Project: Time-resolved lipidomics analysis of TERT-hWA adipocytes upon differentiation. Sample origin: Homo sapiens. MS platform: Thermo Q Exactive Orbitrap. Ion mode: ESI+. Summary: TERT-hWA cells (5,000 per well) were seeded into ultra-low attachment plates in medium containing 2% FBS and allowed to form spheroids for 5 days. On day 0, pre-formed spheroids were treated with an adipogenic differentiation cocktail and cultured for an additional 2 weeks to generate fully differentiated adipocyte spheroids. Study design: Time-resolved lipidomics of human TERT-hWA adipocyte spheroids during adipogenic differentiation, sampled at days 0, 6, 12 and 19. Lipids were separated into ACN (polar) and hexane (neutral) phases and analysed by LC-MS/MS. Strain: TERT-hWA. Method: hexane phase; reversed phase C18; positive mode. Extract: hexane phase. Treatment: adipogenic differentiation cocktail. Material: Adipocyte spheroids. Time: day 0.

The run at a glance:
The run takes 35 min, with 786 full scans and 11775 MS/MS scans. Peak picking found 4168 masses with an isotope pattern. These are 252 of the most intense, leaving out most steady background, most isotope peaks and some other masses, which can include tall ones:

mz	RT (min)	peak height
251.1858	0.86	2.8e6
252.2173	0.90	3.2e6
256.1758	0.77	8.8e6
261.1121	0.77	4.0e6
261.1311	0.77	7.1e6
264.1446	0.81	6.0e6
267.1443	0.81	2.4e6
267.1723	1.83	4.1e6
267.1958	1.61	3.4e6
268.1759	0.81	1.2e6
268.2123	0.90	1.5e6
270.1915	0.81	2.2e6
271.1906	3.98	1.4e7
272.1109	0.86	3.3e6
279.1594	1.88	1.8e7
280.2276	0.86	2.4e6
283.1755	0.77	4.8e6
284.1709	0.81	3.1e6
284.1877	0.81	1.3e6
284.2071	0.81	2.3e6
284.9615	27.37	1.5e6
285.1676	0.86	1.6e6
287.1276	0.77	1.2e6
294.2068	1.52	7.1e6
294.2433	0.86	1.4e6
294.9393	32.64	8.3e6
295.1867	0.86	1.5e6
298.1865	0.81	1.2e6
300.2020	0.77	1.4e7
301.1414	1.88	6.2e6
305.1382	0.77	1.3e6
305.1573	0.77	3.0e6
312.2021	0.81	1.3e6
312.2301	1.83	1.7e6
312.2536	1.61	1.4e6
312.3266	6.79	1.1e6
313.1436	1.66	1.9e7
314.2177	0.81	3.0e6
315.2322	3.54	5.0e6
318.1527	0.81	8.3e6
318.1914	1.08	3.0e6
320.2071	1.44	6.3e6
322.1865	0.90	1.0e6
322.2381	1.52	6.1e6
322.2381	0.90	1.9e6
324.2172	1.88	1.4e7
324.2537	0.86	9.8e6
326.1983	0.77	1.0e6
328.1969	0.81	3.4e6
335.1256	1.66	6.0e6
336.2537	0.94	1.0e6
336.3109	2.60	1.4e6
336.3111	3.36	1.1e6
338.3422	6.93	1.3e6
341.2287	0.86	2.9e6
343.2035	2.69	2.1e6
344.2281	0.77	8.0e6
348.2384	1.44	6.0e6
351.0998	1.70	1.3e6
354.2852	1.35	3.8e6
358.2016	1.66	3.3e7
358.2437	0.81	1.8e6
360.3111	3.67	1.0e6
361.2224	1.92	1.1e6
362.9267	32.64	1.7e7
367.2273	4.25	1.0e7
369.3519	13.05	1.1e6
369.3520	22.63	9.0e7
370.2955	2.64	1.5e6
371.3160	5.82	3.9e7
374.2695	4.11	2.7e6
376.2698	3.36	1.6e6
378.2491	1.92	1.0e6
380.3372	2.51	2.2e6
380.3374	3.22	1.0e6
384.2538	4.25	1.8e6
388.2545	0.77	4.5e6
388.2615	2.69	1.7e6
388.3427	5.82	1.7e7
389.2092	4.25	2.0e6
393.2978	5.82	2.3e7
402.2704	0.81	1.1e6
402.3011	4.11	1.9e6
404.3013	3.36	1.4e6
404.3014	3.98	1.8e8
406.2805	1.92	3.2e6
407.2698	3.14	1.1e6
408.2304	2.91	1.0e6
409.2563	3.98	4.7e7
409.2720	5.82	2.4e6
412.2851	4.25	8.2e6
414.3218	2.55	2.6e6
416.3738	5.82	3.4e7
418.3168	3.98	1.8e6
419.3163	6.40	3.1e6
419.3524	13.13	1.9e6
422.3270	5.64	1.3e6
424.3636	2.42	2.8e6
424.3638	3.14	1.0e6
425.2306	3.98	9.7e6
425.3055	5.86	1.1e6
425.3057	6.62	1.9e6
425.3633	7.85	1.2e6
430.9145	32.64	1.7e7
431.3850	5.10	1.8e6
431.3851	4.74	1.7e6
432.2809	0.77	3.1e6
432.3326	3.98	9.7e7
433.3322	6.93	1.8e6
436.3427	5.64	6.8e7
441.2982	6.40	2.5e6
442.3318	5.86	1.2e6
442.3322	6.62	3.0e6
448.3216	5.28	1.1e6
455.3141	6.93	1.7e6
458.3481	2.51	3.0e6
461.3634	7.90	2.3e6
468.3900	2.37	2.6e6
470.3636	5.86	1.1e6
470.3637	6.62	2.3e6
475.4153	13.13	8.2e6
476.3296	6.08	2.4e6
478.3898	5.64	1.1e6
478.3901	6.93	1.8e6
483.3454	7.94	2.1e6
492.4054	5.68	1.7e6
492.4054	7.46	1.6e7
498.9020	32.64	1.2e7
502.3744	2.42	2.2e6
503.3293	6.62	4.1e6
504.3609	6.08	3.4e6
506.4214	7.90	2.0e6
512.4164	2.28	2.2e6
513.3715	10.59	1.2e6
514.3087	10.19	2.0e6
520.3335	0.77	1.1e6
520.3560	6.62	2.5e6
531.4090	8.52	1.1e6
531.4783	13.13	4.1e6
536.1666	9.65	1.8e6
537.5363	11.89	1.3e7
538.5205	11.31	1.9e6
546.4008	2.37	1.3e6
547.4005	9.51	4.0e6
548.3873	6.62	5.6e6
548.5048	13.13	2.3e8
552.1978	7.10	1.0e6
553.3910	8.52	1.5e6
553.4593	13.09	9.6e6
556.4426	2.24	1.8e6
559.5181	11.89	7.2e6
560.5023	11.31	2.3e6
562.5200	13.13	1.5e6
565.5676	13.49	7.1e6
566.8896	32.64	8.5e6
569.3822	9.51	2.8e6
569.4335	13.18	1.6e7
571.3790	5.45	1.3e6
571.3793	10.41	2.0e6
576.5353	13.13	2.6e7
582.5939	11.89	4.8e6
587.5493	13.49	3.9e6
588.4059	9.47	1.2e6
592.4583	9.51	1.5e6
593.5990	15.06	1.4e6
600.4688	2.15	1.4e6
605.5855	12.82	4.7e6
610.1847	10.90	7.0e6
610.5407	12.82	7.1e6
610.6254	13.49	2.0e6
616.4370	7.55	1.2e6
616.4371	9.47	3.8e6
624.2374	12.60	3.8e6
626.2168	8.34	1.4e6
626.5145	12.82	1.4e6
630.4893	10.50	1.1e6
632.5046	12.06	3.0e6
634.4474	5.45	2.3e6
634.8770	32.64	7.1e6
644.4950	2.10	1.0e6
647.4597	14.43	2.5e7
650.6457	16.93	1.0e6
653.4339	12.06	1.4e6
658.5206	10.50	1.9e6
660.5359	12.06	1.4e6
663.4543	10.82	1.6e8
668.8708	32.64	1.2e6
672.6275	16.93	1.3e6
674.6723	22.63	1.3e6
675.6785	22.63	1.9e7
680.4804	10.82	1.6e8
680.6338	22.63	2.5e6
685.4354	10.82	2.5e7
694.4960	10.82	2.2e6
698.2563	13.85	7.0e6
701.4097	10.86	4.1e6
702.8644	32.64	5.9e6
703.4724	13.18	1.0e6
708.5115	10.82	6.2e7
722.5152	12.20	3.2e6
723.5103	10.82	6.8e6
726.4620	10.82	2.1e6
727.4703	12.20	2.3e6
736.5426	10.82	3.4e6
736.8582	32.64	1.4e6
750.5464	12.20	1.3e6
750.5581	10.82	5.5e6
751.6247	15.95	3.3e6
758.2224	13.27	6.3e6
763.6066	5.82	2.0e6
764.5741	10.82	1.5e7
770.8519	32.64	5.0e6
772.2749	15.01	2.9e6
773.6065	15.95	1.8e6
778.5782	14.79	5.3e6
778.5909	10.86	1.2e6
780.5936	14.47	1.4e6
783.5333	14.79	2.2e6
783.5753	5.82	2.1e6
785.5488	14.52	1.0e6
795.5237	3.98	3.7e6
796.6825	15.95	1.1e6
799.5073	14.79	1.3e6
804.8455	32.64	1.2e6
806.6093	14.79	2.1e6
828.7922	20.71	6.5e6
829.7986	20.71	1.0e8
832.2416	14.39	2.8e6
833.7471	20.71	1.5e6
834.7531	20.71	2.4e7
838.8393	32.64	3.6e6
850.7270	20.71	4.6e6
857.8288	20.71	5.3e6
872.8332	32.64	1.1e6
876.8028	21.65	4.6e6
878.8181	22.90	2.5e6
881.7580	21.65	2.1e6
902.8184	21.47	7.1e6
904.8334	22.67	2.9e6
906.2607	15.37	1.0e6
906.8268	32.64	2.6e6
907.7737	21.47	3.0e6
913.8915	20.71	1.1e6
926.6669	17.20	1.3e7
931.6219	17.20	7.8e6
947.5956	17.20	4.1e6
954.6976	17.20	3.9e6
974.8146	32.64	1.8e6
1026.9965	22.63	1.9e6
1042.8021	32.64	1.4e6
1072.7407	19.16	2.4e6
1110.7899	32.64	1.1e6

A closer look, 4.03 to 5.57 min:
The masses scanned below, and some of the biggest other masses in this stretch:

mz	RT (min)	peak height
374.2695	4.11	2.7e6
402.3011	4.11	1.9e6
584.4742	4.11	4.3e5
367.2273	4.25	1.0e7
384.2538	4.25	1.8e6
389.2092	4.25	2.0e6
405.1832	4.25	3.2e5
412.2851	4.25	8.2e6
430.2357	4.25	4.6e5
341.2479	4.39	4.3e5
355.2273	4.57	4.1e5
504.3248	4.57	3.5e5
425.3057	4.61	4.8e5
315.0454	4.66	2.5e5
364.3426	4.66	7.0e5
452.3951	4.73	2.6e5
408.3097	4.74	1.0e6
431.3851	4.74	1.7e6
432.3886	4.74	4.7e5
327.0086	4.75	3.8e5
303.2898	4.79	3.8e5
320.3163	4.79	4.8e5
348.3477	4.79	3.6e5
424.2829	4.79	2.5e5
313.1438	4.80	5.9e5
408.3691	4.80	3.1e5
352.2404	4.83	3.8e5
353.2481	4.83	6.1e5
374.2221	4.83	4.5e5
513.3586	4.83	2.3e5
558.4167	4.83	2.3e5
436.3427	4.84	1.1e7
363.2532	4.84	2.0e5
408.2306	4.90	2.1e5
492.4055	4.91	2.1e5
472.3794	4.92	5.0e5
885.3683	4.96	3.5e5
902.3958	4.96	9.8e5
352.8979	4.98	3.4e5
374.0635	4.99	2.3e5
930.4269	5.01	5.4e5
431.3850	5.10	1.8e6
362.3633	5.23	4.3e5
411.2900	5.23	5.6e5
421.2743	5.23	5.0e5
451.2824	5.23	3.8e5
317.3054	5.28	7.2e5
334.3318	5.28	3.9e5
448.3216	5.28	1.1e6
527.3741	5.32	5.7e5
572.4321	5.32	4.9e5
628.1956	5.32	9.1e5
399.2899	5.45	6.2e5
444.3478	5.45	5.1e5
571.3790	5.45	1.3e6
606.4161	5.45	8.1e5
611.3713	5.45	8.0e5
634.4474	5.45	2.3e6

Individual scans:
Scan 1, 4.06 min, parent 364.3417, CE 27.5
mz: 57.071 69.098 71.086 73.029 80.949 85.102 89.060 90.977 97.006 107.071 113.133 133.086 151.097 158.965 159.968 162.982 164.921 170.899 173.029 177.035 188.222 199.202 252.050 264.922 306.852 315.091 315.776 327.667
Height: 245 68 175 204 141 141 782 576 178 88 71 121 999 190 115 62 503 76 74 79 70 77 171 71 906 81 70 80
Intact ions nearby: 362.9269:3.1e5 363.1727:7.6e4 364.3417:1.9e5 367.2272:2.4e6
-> Tentatively 2-[2-(2-tetradecoxyethoxy)ethoxy]ethanol, CCCCCCCCCCCCCCOCCOCCOCCO or a related isomer (C20H42O4, [M+NH4]+). Much of the strong signal is not assigned to this ion.

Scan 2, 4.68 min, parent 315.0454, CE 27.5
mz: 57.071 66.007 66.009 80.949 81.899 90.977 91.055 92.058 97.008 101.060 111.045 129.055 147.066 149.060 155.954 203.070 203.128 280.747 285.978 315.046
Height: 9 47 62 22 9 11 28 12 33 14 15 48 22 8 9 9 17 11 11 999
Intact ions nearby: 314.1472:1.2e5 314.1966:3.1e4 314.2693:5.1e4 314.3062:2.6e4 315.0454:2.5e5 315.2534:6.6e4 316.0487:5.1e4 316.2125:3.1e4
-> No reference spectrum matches. Formula: undetermined. By mass alone: 129.055 C6H9O3+, 111.045 C6H7O2+, 101.060 C5H9O2+, 91.055 C7H7+. Commonly read as 91.055 (benzyl or tropylium), though other structures fit.

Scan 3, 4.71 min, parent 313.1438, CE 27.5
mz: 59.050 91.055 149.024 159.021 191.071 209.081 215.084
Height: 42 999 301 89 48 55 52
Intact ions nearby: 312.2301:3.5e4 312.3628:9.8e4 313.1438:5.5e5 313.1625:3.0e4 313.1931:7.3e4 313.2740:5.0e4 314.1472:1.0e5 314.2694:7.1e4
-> Likely Benzyl butyl phthalate, CCCCOC(=O)c1ccccc1C(=O)OCc1ccccc1 or a close isomer (C19H20O4, [M+H]+). Likely class: Benzene and substituted derivatives.
Peak assignments: 209.081 C11H13O4+; 191.071 C11H11O3+; 149.024 C8H5O3+; 91.055 C7H7+; 59.050 C3H7O+

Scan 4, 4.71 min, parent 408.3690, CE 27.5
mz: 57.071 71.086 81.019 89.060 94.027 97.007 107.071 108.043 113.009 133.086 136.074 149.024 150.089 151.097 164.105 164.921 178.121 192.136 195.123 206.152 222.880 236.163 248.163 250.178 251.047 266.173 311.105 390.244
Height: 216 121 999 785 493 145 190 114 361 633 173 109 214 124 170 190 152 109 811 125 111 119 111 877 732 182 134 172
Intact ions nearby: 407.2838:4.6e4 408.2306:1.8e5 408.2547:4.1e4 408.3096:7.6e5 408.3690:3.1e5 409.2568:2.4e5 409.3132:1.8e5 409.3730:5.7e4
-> Likely formula C22H46O5 ([M+NH4]+, ion C22H50NO5+). The spectrum may be mixed.
Candidates for C22H46O5 [M+NH4]+, with the chance of each: 2-[2-[2-(2-tetradecoxyethoxy)ethoxy]ethoxy]ethanol, CCCCCCCCCCCCCCOCCOCCOCCOCCO (41%); other (59%)
Peak assignments: 195.123 C8H19O5+; 151.097 C6H15O4+; 107.071 C4H11O3+; 71.086 C5H11+; 57.071 C4H9+

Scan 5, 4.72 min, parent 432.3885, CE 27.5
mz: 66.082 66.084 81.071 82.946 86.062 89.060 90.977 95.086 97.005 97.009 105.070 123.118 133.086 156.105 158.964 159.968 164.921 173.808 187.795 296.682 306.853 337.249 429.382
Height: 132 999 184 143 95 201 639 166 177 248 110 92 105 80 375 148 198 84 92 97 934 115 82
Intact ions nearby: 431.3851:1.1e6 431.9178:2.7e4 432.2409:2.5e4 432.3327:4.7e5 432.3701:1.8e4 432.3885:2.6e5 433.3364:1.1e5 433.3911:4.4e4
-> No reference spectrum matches. Formula: undetermined. By mass alone: 133.086 C6H13O3+, 105.070 C8H9+, 95.086 C7H11+, 89.060 C4H9O2+. Commonly read as 89.060 (polyethylene glycol unit), though other structures fit. The spectrum may be mixed.

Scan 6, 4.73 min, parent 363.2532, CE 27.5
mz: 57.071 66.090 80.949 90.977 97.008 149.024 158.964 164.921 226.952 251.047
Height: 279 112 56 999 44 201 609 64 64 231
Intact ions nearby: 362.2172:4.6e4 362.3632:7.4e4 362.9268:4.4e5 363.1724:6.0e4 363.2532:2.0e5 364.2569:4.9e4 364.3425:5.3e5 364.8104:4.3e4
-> Ion formula probably C22H35O4+. This spectrum alone may not be enough to confirm it. Much of the strong signal is not assigned to this ion. The spectrum may be mixed.

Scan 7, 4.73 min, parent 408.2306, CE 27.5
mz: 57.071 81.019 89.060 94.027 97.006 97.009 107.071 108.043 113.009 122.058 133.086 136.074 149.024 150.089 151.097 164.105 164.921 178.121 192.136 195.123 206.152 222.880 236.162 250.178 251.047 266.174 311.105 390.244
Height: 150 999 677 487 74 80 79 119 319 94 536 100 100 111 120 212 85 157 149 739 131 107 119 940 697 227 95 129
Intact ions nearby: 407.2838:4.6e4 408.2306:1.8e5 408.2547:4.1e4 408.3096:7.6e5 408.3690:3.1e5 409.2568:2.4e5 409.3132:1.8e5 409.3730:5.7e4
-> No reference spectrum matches. Formula: undetermined. By mass alone: 151.097 C6H15O4+, 133.086 C6H13O3+, 107.071 C4H11O3+, 89.060 C4H9O2+. Commonly read as 133.086 (polyethylene glycol unit), 89.060 (polyethylene glycol unit), though other structures fit. The spectrum may be mixed.

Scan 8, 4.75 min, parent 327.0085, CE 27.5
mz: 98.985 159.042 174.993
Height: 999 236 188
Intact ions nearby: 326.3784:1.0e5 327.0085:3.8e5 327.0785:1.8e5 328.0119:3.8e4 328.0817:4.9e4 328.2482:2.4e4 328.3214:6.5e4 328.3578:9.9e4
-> Ion formula probably C9H19Cl3O4P+.

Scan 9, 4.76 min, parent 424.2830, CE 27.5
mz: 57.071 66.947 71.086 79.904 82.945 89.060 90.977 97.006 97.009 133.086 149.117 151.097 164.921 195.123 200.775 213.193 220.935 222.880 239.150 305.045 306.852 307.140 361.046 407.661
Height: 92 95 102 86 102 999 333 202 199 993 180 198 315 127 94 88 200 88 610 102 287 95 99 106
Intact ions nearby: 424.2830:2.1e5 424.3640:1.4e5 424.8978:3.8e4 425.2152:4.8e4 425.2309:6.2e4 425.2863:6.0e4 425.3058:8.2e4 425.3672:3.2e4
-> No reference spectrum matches. Candidate ion formulas, none certain: C20H43NO6P+ 0.59. If right, neutral C20H42NO6P, [M+H]+. Under C20H43NO6P+: fragment formulas: 149.117 C7H17O3+, 133.086 C6H13O3+, 97.006 CH6O3P+, 89.060 C4H9O2+, 71.086 C5H11+, 57.071 C4H9+.

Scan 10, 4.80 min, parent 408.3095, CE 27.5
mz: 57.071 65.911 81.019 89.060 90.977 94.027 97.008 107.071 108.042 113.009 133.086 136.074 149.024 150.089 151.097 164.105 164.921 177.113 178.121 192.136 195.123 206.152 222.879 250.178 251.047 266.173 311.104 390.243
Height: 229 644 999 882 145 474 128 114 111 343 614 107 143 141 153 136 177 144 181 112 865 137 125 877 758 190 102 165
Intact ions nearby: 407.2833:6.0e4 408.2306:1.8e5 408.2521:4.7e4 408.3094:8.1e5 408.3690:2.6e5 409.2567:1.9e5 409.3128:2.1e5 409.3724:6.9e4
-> Ion formula probably C22H43NNaO4+.
Peak assignments: 266.173 C13H25NNaO3+; 250.178 C13H25NNaO2+; 206.152 C11H21NNaO+; 192.136 C10H19NNaO+; 178.121 C9H17NNaO+; 164.105 C8H15NNaO+; 151.097 C6H15O4+; 150.089 C7H13NNaO+; 136.074 C6H11NNaO+; 108.042 C4H7NNaO+; 107.071 C4H11O3+; 94.027 C3H5NNaO+; 57.071 C4H9+

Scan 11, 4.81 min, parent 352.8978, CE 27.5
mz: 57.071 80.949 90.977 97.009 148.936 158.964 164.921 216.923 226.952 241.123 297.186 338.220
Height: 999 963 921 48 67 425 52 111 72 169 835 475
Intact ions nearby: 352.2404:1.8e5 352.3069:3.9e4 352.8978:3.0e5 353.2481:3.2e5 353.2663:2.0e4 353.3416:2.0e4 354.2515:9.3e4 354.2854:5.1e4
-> Likely inorganic or metal-containing ion. A better scan would help confirm this. The spectrum may be mixed.

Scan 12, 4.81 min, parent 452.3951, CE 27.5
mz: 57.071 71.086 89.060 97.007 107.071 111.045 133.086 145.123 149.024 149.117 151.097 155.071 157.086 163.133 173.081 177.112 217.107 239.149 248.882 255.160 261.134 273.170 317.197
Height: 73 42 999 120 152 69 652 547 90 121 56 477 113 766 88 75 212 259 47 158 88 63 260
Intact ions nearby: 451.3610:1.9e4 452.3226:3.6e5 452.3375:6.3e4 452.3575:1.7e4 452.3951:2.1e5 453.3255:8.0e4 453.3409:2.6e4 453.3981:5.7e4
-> Likely formula C24H50O6 ([M+NH4]+, ion C24H54NO6+). The spectrum may be mixed.
Candidates for C24H50O6 [M+NH4]+, with the chance of each: CCCCCCCCCCCCCCOCCOCCOCCOCCOCCO (19%); CCCCCCCCCCOCCOCCOCCOCCOCCOCCCC (9%); other (72%)
Peak assignments: 239.149 C10H23O6+; 173.081 C8H13O4+; 163.133 C8H19O3+; 157.086 C8H13O3+; 155.071 C8H11O3+; 151.097 C6H15O4+; 149.117 C7H17O3+; 145.123 C8H17O2+; 111.045 C6H7O2+; 107.071 C4H11O3+; 71.086 C5H11+; 57.071 C4H9+

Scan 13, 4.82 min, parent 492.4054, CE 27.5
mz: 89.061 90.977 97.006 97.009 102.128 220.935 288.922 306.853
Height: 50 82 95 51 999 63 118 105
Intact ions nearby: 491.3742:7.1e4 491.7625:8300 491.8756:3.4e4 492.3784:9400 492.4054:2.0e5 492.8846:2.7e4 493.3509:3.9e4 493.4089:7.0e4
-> Ion formula probably C30H54NO4+.
Peak assignments: 102.128 C6H16N+

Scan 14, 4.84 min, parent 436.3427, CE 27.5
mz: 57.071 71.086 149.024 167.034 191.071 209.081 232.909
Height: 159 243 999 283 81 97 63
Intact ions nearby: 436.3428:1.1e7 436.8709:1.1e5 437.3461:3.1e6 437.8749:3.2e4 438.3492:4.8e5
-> Likely formula C26H42O4 ([M+NH4]+, ion C26H46NO4+). Likely class: Benzene and substituted derivatives.
Candidates for C26H42O4 [M+NH4]+, with the chance of each: Dinonyl phthalate, CCCCCCCCCOC(=O)c1ccccc1C(=O)OCCCCCCCCC (11%); Octyl decyl phthalate, CCCCCCCCCCOC(=O)c1ccccc1C(=O)OCCCCCCCC (5%); 1-O-heptyl 2-O-undecyl benzene-1,2-dicarboxylate, CCCCCCCCCCCOC(=O)c1ccccc1C(=O)OCCCCCCC (4%); bis(2-ethylheptyl) benzene-1,2-dicarboxylate, CCCCCC(CC)COC(=O)c1ccccc1C(=O)OCC(CC)CCCCC (3%); other (77%)
Peak assignments: 209.081 C11H13O4+; 191.071 C11H11O3+; 167.034 C8H7O4+; 149.024 C8H5O3+; 71.086 C5H11+; 57.071 C4H9+

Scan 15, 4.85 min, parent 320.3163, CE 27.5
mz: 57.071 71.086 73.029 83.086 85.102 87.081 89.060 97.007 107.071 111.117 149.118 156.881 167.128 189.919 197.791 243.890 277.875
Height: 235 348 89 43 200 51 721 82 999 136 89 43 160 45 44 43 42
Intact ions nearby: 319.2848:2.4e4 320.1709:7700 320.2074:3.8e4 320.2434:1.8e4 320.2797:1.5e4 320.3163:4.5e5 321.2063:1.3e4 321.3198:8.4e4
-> Tentatively 2-(2-tetradecoxyethoxy)ethanol, CCCCCCCCCCCCCCOCCOCCO or a related isomer (C18H38O3, [M+NH4]+).
Peak assignments: 149.118 C7H17O3+; 111.117 C8H15+; 107.071 C4H11O3+; 87.081 C5H11O+; 85.102 C6H13+; 83.086 C6H11+; 73.029 C3H5O2+; 71.086 C5H11+; 57.071 C4H9+

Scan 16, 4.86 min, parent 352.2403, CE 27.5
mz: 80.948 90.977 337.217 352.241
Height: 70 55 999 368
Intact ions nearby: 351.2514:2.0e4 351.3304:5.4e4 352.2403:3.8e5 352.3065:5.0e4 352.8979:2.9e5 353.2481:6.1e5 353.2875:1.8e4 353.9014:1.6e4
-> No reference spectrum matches. Candidate ion formulas, none certain: C20H35NO2P+ 0.11.

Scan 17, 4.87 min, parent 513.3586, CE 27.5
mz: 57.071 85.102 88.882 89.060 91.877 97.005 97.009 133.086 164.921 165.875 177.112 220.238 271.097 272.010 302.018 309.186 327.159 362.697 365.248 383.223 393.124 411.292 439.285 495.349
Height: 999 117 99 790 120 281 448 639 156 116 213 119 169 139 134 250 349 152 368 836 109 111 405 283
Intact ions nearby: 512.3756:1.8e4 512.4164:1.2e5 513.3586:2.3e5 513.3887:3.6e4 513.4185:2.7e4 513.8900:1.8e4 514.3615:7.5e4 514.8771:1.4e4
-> Likely formula C32H48O5 ([M+H]+, ion C32H49O5+).
Peak assignments: 495.349 C32H47O4+ (H2O lost); 439.285 C28H39O4+ (C4H10O lost); 383.223 C24H31O4+; 365.248 C25H33O2+; 327.159 C20H23O4+; 309.186 C21H25O2+; 271.097 C16H15O4+; 85.102 C6H13+; 57.071 C4H9+

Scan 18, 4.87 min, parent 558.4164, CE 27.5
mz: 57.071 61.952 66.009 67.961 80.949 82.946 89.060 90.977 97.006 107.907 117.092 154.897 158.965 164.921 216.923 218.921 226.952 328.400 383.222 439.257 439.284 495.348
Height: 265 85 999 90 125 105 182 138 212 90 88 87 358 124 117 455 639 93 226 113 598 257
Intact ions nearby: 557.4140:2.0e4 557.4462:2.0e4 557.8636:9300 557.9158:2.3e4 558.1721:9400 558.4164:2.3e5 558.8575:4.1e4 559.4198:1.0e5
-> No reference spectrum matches. Formula: undetermined. By mass alone: 117.092 C6H13O2+, 89.060 C4H9O2+. Commonly read as 89.060 (polyethylene glycol unit), though other structures fit.

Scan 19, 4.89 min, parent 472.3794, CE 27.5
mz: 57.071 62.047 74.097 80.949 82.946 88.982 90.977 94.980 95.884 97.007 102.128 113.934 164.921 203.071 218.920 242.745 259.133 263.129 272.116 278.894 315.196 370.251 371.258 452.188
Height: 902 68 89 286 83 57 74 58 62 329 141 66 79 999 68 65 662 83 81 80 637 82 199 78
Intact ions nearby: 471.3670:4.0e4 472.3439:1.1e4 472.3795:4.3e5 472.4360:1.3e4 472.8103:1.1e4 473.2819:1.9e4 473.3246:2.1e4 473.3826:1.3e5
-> Ion formula probably C30H50NO3+.
Peak assignments: 371.258 C24H35O3+; 315.196 C20H27O3+; 259.133 C16H19O3+; 203.071 C12H11O3+; 102.128 C6H16N+; 74.097 C4H12N+; 57.071 C4H9+

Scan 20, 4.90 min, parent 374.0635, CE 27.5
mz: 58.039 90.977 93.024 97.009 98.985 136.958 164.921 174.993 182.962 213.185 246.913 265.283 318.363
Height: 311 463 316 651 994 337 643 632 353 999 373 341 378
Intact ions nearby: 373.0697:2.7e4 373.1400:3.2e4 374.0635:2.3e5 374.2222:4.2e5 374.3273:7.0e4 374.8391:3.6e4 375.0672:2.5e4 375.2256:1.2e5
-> Likely inorganic or metal-containing ion. A better scan would help confirm this. The spectrum may be mixed.

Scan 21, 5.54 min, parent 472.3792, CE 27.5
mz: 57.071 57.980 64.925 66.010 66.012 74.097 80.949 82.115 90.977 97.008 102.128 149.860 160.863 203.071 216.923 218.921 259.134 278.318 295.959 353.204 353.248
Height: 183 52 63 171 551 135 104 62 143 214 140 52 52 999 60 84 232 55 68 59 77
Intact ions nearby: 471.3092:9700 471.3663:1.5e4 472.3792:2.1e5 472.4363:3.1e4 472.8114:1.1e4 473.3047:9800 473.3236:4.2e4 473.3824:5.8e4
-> Ion formula probably C30H50NO3+.
Peak assignments: 259.134 C16H19O3+; 203.071 C12H11O3+; 102.128 C6H16N+; 74.097 C4H12N+; 66.010 C4H2O+•; 57.071 C4H9+

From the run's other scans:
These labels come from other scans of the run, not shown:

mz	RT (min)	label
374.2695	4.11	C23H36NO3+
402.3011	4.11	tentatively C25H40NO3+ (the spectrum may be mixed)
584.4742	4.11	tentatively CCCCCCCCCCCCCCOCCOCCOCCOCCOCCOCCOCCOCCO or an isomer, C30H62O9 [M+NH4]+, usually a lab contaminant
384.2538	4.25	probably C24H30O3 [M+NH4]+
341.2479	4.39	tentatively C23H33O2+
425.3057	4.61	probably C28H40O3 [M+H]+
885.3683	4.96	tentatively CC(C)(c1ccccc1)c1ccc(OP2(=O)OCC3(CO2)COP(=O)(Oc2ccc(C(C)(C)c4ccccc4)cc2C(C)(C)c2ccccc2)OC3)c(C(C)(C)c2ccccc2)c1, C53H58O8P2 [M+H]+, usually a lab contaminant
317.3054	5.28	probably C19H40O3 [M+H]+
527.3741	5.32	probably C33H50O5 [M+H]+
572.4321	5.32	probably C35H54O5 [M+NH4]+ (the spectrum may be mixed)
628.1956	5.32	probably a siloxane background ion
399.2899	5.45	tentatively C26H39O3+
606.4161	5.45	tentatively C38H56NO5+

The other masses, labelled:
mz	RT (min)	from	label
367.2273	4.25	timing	probably [M+H]+ of the molecule that gives 384.2538 (C24H30O3)
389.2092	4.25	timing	probably [M+Na]+ of the molecule that gives 384.2538 (C24H30O3)
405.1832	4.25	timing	probably [M+K]+ of the molecule that gives 384.2538 (C24H30O3)
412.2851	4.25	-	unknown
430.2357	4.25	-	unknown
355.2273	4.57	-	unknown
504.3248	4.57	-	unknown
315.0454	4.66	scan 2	unknown
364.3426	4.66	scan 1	tentatively 2-[2-(2-tetradecoxyethoxy)ethoxy]ethanol or an isomer, C20H42O4 [M+NH4]+ (the spectrum may be mixed), usually a lab contaminant
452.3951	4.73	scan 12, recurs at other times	probably C24H50O6 [M+NH4]+ (the spectrum may be mixed) (perhaps background, or a peak's tail)
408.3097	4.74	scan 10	tentatively C22H43NNaO4+
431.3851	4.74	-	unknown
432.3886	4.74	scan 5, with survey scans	probably an isotope peak of 431.3851
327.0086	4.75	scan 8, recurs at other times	tentatively C9H19Cl3O4P+ (perhaps background, or a peak's tail)
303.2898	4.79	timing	probably [M+H]+ of the molecule that gives 320.3163 (tentatively 2-(2-tetradecoxyethoxy)ethanol or an isomer), usually a lab contaminant
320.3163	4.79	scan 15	tentatively 2-(2-tetradecoxyethoxy)ethanol or an isomer, C18H38O3 [M+NH4]+, usually a lab contaminant
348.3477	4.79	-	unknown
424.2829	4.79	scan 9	unknown
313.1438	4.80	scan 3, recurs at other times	likely Benzyl butyl phthalate or an isomer, C19H20O4 [M+H]+, usually a lab contaminant (perhaps background, or a peak's tail)
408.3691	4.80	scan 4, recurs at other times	probably C22H46O5 [M+NH4]+ (the spectrum may be mixed) (perhaps background, or a peak's tail)
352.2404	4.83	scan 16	unknown
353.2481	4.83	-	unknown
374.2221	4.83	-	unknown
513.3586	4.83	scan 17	probably C32H48O5 [M+H]+
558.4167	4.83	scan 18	unknown
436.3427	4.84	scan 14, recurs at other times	probably C26H42O4 [M+NH4]+ (perhaps background, or a peak's tail)
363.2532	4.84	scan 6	tentatively C22H35O4+ (the spectrum may be mixed)
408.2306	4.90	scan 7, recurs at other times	unknown (perhaps background, or a peak's tail)
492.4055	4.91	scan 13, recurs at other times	tentatively C30H54NO4+ (perhaps background, or a peak's tail)
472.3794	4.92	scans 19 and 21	tentatively C30H50NO3+
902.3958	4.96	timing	probably [M+NH4]+ of the molecule that gives 885.3683 (C53H58O8P2), usually a lab contaminant
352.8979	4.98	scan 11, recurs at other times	probably an inorganic or metal-containing ion (perhaps background, or a peak's tail)
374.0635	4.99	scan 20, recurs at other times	probably an inorganic or metal-containing ion (perhaps background, or a peak's tail)
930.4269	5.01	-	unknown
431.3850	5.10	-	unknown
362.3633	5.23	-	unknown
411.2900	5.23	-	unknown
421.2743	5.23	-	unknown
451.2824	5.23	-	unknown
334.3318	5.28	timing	probably [M+NH4]+ of the molecule that gives 317.3054 (C19H40O3)
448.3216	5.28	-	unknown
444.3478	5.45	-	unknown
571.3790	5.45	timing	probably [M+H-H2O]+ of the molecule that gives 606.4161 (tentatively C38H52O5)
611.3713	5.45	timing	probably [M+Na]+ of the molecule that gives 606.4161 (tentatively C38H52O5)
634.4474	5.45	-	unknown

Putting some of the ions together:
- At 4.25 min, 4 masses probably come from one molecule, C24H30O3: 384.2538 [M+NH4]+, 367.2273 [M+H]+, 389.2092 [M+Na]+ and 405.1832 [M+K]+.
- At 4.79 min, 2 masses probably come from one molecule, tentatively 2-(2-tetradecoxyethoxy)ethanol or an isomer (C18H38O3), usually a lab contaminant: 320.3163 [M+NH4]+ and 303.2898 [M+H]+.
- At 4.96 min, 2 masses probably come from one molecule, tentatively CC(C)(c1ccccc1)c1ccc(OP2(=O)OCC3(CO2)COP(=O)(Oc2ccc(C(C)(C)c4ccccc4)cc2C(C)(C)c2ccccc2)OC3)c(C(C)(C)c2ccccc2)c1 (C53H58O8P2), usually a lab contaminant: 885.3683 [M+H]+ and 902.3958 [M+NH4]+.
- At 5.28 min, 2 masses probably come from one molecule, C19H40O3: 317.3054 [M+H]+ and 334.3318 [M+NH4]+.
- At 5.45 min, 3 masses probably come from one molecule, C38H52O5: 606.4161 [M+NH4]+, 611.3713 [M+Na]+ and 571.3790 [M+H-H2O]+.